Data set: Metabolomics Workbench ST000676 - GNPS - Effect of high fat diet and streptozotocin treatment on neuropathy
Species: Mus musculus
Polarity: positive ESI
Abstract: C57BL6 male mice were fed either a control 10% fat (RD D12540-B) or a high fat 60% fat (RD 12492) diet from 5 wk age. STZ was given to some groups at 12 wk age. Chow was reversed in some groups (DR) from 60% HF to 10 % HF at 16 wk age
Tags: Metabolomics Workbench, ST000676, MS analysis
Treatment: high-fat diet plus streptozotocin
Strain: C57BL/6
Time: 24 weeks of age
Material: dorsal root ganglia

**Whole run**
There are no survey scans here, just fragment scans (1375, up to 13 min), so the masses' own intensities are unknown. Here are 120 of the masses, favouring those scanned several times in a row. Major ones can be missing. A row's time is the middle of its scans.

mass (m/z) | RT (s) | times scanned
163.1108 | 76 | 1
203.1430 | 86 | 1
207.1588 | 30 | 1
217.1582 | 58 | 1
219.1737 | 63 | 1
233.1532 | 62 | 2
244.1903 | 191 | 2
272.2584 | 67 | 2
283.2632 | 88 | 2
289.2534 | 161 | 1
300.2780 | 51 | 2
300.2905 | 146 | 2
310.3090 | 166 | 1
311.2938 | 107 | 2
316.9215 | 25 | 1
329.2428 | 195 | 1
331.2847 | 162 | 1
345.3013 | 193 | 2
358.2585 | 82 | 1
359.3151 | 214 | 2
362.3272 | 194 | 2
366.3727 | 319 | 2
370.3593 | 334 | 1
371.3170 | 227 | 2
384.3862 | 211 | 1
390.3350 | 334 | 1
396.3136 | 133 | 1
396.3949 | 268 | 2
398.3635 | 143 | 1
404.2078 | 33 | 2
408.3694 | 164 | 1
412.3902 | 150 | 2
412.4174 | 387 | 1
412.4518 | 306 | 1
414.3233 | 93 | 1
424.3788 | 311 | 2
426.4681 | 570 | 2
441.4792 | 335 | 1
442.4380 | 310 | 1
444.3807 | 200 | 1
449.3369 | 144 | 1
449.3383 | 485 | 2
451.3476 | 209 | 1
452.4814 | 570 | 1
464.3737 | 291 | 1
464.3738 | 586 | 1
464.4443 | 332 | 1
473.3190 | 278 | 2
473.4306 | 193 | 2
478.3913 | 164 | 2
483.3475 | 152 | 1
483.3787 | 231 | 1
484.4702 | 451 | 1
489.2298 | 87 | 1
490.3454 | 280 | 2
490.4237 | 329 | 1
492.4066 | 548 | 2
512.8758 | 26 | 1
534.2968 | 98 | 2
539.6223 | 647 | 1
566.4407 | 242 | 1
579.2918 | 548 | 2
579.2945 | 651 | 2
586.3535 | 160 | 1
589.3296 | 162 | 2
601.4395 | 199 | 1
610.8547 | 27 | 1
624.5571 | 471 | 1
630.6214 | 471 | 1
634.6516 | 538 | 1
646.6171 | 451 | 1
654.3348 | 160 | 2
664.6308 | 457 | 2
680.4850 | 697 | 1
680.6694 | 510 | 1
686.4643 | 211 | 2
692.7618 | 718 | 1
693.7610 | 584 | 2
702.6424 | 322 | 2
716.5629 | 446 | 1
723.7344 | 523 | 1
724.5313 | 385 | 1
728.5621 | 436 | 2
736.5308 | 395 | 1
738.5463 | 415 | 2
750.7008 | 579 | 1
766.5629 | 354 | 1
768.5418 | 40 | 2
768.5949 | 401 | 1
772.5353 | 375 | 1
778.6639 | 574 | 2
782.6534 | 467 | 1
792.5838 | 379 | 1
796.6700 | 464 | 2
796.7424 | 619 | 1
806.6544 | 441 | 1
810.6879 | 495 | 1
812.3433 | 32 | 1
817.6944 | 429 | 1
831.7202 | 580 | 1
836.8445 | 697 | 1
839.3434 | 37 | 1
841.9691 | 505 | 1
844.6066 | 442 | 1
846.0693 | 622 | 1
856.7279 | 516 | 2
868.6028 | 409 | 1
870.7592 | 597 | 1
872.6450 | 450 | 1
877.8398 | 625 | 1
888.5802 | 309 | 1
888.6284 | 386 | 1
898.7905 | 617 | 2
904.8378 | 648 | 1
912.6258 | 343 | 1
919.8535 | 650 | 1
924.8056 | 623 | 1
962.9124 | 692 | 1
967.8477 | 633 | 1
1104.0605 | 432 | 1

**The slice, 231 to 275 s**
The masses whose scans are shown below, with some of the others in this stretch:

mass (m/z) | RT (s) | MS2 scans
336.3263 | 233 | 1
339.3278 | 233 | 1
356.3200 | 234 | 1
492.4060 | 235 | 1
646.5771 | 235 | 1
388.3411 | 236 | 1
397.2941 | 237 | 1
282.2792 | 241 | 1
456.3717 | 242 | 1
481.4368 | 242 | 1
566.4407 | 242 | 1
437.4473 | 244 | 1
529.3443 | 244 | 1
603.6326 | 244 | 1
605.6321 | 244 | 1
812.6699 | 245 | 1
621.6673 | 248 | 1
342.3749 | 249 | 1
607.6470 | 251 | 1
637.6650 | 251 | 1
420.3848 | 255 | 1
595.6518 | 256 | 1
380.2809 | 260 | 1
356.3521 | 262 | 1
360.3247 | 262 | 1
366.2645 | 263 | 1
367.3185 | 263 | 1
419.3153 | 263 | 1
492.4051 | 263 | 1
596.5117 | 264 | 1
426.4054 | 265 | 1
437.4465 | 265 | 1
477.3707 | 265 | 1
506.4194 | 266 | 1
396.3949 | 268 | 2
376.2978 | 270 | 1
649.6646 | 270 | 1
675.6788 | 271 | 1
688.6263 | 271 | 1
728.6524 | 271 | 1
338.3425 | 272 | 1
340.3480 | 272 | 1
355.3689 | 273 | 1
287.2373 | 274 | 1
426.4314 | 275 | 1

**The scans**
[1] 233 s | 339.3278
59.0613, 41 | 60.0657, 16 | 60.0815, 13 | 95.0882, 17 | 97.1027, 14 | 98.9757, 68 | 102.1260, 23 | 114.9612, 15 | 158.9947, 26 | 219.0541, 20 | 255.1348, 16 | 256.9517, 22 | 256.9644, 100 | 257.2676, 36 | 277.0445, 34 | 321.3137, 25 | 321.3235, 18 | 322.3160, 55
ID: Fragments with one fitting formula: 60.0815 C3H10N+, 59.0613 C2H7N2+.

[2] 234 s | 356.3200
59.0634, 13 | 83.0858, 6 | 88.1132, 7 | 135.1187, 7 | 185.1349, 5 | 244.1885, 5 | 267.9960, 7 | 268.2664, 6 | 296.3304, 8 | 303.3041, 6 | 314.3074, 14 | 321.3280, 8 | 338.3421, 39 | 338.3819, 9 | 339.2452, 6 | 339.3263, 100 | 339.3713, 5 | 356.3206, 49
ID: Mass differences fit C2H2O to 314.3074. Fragments with one fitting formula: 88.1132 C5H14N+, 83.0858 C6H11+.

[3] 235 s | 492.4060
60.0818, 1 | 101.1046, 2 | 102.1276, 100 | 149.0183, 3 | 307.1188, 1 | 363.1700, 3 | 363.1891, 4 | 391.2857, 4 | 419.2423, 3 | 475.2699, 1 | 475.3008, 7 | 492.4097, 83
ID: Ranked ion formulas (unconfirmed): C30H54NO4+ 0.64. Top candidate: [M+H]+ of C30H53NO4. Under C30H54NO4+: fragment formulas: 391.2857 C24H39O4+, 102.1276 C6H16N+.

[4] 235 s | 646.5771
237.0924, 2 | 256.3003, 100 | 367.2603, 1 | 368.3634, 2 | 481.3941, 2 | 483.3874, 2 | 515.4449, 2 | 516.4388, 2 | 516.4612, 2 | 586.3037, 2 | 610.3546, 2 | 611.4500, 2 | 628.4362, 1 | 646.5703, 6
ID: Ranked ion formulas (unconfirmed): C41H76NO4+ 0.27.

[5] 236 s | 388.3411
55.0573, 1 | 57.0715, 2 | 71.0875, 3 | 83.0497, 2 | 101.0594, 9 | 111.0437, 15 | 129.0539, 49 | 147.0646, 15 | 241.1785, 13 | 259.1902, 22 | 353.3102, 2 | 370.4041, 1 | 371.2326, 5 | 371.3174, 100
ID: [M+NH4]+ of C22H42O4, probably Di(2-ethylhexyl) adipate, CCCCC(CC)COC(=O)CCCCC(=O)OCC(CC)CCCC. Confidence 0.85. Class: Fatty Acyls.
Assigned peaks:
  m/z 101.0594 C5H9O2+
  m/z 111.0437 C6H7O2+
  m/z 129.0539 C6H9O3+
  m/z 147.0646 C6H11O4+
  m/z 259.1902 C14H27O4+ (piece *OC(=O)CCCCC(=O)OCC(CC)CCCC)
  m/z 371.3174 C22H43O4+ loss of NH3
Structure candidates for C22H42O4 [M+NH4]+, most likely first:
  Di(2-ethylhexyl) adipate, CCCCC(CC)COC(=O)CCCCC(=O)OCC(CC)CCCC: 85%
  Dioctyl adipate, CCCCCCCCOC(=O)CCCCC(=O)OCCCCCCCC: 7%
  something else: 8%

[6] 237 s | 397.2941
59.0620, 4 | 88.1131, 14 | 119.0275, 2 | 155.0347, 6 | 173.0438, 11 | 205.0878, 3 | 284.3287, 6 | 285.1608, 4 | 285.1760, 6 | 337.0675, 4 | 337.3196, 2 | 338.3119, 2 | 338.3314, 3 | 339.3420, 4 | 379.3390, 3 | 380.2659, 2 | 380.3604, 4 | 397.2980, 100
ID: Mass differences fit NH3 to 380.2659. Fragments with one fitting formula: 88.1131 C5H14N+.

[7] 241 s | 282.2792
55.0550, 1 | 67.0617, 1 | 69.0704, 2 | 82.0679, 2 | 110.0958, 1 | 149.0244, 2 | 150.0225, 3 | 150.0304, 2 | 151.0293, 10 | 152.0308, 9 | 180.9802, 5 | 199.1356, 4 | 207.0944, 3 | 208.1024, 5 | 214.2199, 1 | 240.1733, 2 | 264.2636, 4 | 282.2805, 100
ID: Fragments with one fitting formula: 69.0704 C5H9+, 55.0550 C4H7+.

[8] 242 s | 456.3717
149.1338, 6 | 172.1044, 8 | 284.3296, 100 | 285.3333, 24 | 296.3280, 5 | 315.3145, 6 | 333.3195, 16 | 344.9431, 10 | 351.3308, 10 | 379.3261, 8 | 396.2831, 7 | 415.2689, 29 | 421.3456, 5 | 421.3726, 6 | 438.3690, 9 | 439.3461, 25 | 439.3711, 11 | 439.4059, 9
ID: Composition C26H50NO5+; not identified further. A better scan would help confirm this.

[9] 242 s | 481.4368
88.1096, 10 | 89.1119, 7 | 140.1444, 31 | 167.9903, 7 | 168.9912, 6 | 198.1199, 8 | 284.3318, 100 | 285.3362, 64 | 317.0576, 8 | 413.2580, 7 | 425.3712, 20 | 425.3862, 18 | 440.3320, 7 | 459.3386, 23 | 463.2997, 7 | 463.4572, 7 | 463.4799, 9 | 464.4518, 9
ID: Mass differences fit C4H8 to 425.3712. Fragments with one fitting formula: 140.1444 C9H18N+.

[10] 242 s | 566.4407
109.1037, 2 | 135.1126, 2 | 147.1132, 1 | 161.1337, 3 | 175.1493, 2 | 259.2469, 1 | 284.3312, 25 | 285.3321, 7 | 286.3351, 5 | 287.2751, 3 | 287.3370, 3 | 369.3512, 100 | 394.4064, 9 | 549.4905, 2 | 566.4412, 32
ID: Ion formula probably C33H60NO6+. Confidence 0.58.
Assigned peaks:
  m/z 284.3312 C19H42N+
  m/z 369.3512 C27H45+
  m/z 394.4064 C26H52NO+
  m/z 566.4412 C33H60NO6+ (precursor)

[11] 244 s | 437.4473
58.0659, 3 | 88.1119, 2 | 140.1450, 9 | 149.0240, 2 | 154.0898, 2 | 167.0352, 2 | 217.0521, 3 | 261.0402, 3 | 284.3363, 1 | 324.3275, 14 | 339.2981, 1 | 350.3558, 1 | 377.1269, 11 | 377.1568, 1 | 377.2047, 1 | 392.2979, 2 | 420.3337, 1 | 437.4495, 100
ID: Fragments with one fitting formula: 88.1119 C5H14N+, 58.0659 C3H8N+.

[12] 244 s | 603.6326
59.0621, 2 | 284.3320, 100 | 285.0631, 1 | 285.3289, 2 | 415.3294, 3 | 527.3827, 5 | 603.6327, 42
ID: Ranked ion formulas (unconfirmed): C39H79N4+ 0.10.

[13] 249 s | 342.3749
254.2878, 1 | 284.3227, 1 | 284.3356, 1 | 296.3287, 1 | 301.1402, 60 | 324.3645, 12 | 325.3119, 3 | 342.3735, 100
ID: Ion formula probably C22H48NO+.

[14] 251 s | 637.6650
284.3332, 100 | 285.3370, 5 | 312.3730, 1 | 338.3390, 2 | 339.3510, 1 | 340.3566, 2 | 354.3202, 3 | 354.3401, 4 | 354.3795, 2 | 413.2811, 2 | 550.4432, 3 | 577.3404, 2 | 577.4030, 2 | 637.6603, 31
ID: Ranked ion formulas (unconfirmed): C41H85N2O2+ 0.26.

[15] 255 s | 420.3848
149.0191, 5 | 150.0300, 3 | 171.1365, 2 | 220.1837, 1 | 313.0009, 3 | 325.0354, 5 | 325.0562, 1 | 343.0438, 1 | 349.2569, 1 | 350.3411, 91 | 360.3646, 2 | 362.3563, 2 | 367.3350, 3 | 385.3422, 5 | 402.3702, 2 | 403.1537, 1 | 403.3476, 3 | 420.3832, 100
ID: Composition C27H50NO2+; not identified further. Confidence 0.97.
Assigned peaks:
  m/z 350.3411 C23H44NO+ loss of C4H6O
  m/z 420.3832 C27H50NO2+ (precursor)

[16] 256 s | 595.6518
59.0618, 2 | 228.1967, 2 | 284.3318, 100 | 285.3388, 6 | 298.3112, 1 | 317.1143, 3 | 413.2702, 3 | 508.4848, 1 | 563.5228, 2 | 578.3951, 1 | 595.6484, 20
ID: Ranked ion formulas (unconfirmed): C39H83N2O+ 0.14.

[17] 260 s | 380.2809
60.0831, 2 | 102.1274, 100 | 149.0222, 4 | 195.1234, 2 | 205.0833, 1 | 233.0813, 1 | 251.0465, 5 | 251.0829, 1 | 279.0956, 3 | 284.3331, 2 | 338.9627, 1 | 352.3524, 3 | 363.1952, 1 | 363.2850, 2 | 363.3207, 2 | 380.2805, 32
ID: Ranked ion formulas (unconfirmed): C22H38NO4+ 0.55. Fragments with one fitting formula: 102.1274 C6H16N+.

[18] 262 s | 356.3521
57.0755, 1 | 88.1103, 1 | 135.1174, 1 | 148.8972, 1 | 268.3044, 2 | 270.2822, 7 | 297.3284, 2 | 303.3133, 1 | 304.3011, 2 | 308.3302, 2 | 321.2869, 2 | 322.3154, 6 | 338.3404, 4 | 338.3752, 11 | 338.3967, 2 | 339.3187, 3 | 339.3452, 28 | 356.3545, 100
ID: Ion formula probably C22H46NO2+. A better scan would help confirm this.

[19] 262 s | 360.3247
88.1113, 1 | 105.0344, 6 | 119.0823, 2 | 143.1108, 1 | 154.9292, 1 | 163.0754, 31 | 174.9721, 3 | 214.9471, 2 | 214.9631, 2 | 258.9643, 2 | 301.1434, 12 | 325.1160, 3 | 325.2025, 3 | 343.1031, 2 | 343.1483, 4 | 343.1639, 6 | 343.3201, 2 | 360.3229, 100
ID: Composition C22H43NNaO+; not identified further. Another ion of the same compound would help confirm this.

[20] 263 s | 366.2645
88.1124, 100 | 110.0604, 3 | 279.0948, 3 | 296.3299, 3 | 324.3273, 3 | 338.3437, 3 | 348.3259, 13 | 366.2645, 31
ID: Ion formula probably C21H36NO4+. Confidence 0.85.
Assigned peaks:
  m/z 88.1124 C5H14N+
  m/z 366.2645 C21H36NO4+ (precursor)

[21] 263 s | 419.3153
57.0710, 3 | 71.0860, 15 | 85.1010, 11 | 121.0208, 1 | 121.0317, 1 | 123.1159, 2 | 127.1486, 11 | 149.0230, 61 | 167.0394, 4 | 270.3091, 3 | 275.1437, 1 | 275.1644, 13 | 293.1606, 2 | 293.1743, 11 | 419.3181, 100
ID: [M+H]+ of C26H42O4; probably Diisononyl phthalate, CC(C)CCCCCCOC(=O)c1ccccc1C(=O)OCCCCCCC(C)C or a near isomer. Confidence 0.76. Class: Benzene and substituted derivatives.
Assigned peaks:
  m/z 57.0710 C4H9+
  m/z 71.0860 C5H11+
  m/z 85.1010 C6H13+
  m/z 127.1486 C9H19+
  m/z 149.0230 C8H5O3+
  m/z 275.1644 C17H23O3+
  m/z 293.1743 C17H25O4+
  m/z 419.3181 C26H43O4+ (precursor)

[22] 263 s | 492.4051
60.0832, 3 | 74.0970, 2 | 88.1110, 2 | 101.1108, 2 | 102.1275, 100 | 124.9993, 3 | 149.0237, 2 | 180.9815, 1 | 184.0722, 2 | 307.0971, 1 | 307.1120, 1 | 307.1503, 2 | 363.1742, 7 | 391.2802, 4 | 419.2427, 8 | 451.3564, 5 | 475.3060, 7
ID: Ranked ion formulas (unconfirmed): C30H54NO4+ 0.28. Fragments with one fitting formula: 102.1275 C6H16N+.

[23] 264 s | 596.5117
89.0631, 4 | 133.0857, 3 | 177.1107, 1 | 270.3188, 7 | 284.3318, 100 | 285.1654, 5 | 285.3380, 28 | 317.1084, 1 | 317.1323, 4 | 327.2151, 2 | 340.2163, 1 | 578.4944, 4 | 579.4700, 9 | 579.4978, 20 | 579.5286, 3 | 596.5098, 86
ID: Ion formula probably C32H70NO8+. Confidence 0.80. Class: Organooxygen compounds.
Assigned peaks:
  m/z 284.3318 C19H42N+
  m/z 596.5098 C32H70NO8+ (precursor)

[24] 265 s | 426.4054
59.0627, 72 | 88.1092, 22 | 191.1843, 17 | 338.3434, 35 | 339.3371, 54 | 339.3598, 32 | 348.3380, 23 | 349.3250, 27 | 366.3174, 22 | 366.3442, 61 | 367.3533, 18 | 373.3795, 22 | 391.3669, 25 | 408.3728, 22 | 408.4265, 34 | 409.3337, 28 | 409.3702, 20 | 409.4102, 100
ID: Mass differences fit H2O + NH3 to 391.3669.

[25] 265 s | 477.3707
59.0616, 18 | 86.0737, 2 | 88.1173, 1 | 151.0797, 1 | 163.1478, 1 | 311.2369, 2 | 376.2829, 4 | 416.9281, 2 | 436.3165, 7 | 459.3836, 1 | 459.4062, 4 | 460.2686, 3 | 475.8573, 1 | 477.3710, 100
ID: Ion formula probably C28H49N2O4+. Another ion of the same compound would help confirm this. Confidence 0.51.
Assigned peaks:
  m/z 59.0616 C2H7N2+
  m/z 163.1478 C12H19+
  m/z 376.2829 C23H38NO3+
  m/z 477.3710 C28H49N2O4+ (precursor)

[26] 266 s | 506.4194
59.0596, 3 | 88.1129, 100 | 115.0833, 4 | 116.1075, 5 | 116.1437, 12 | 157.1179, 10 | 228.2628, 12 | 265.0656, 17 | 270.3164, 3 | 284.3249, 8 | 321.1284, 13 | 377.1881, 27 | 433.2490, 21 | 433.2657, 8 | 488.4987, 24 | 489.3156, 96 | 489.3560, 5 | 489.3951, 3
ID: Fragments with one fitting formula: 116.1437 C7H18N+, 88.1129 C5H14N+.

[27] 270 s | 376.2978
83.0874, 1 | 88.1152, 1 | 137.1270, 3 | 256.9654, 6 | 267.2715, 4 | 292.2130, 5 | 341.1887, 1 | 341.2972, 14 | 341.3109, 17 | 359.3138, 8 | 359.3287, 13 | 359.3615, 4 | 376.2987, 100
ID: Ion formula probably C22H43KNO+. Another ion of the same compound would help confirm this.

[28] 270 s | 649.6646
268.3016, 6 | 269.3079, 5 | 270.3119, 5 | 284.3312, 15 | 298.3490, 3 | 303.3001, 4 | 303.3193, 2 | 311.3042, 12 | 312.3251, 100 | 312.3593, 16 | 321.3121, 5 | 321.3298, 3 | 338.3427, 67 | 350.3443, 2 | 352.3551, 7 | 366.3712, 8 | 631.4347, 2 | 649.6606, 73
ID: Ion formula probably C42H85N2O2+. Confidence 0.62.
Assigned peaks:
  m/z 268.3016 C18H38N+
  m/z 284.3312 C19H42N+
  m/z 311.3042 C19H39N2O+
  m/z 312.3251 C20H42NO+
  m/z 338.3427 C22H44NO+
  m/z 352.3551 C23H46NO+
  m/z 366.3712 C24H48NO+
  m/z 649.6606 C42H85N2O2+ (precursor)

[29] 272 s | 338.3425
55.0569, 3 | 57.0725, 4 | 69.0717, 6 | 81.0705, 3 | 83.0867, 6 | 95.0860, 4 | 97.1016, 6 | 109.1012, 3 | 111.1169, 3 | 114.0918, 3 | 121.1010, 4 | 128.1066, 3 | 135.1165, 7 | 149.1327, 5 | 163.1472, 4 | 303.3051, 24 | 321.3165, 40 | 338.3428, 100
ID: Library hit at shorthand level: FA 22:1 amide | C22H43NO | [M+H]+. Double-bond position and branching are not determined. Belongs to fatty acid amide.
Assigned peaks:
  m/z 81.0705 C6H9+
  m/z 83.0867 C6H11+
  m/z 95.0860 C7H11+
  m/z 97.1016 C7H13+
  m/z 109.1012 C8H13+
  m/z 111.1169 C8H15+
  m/z 114.0918 C6H12NO+
  m/z 121.1010 C9H13+
  m/z 128.1066 C7H14NO+
  m/z 135.1165 C10H15+
  m/z 149.1327 C11H17+
  m/z 163.1472 C12H19+
  m/z 303.3051 C22H39+ loss of H2O + NH3
  m/z 321.3165 C22H41O+ loss of NH3
  m/z 338.3428 C22H44NO+ (precursor)

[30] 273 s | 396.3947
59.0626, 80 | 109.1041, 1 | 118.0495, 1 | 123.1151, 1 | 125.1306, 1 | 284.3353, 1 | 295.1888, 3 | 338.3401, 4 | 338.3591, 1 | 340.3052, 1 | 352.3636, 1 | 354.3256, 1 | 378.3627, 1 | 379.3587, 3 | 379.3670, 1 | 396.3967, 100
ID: Ion formula probably C24H50N3O+. Another ion of the same compound would help confirm this.

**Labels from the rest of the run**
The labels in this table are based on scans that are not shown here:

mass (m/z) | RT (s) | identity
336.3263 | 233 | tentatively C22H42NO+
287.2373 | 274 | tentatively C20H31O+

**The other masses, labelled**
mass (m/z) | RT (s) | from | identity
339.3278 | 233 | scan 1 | unlabelled
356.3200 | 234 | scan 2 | unlabelled
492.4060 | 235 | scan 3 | unlabelled
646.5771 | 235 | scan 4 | unlabelled
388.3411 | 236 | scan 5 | likely Di(2-ethylhexyl) adipate, C22H42O4 [M+NH4]+, usually a lab contaminant
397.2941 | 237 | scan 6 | unlabelled
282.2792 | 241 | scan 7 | unlabelled
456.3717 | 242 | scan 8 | probably C26H50NO5+
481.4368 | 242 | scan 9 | unlabelled
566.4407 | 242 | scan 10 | tentatively C33H60NO6+
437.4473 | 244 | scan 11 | unlabelled
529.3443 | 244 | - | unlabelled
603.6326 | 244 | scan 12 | unlabelled
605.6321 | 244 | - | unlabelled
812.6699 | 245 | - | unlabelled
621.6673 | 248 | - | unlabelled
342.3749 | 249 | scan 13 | tentatively C22H48NO+
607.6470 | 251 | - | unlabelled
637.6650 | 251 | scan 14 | unlabelled
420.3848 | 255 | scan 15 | C27H50NO2+
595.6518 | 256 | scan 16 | unlabelled
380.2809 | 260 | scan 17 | unlabelled
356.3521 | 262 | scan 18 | tentatively C22H46NO2+
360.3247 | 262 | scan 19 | probably C22H43NNaO+
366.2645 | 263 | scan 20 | tentatively C21H36NO4+
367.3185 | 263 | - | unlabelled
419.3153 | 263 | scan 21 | likely Diisononyl phthalate or an isomer, C26H42O4 [M+H]+, usually a lab contaminant
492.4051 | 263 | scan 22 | unlabelled
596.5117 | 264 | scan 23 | tentatively C32H70NO8+
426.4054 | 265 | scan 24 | unlabelled
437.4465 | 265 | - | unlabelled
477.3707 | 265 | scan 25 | tentatively C28H49N2O4+
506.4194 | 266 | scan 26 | unlabelled
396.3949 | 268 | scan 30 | tentatively C24H50N3O+
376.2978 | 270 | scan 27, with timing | probably [M+K]+ of the molecule that gives 338.3425 (putatively FA 22:1 amide), usually a lab contaminant
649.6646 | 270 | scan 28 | tentatively C42H85N2O2+
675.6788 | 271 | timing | probably [2M+H]+ of the molecule that gives 338.3425 (putatively FA 22:1 amide), usually a lab contaminant
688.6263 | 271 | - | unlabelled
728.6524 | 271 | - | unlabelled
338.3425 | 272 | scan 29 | putatively FA 22:1 amide, C22H43NO [M+H]+, usually a lab contaminant
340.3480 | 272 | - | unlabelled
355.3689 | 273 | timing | probably [M+NH4]+ of the molecule that gives 338.3425 (putatively FA 22:1 amide), usually a lab contaminant
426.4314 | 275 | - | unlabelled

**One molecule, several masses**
- At 272 s, 4 masses probably come from one molecule, putatively FA 22:1 amide (C22H43NO), usually a lab contaminant: 338.3425 [M+H]+, 355.3689 [M+NH4]+, 376.2978 [M+K]+ and 675.6788 [2M+H]+.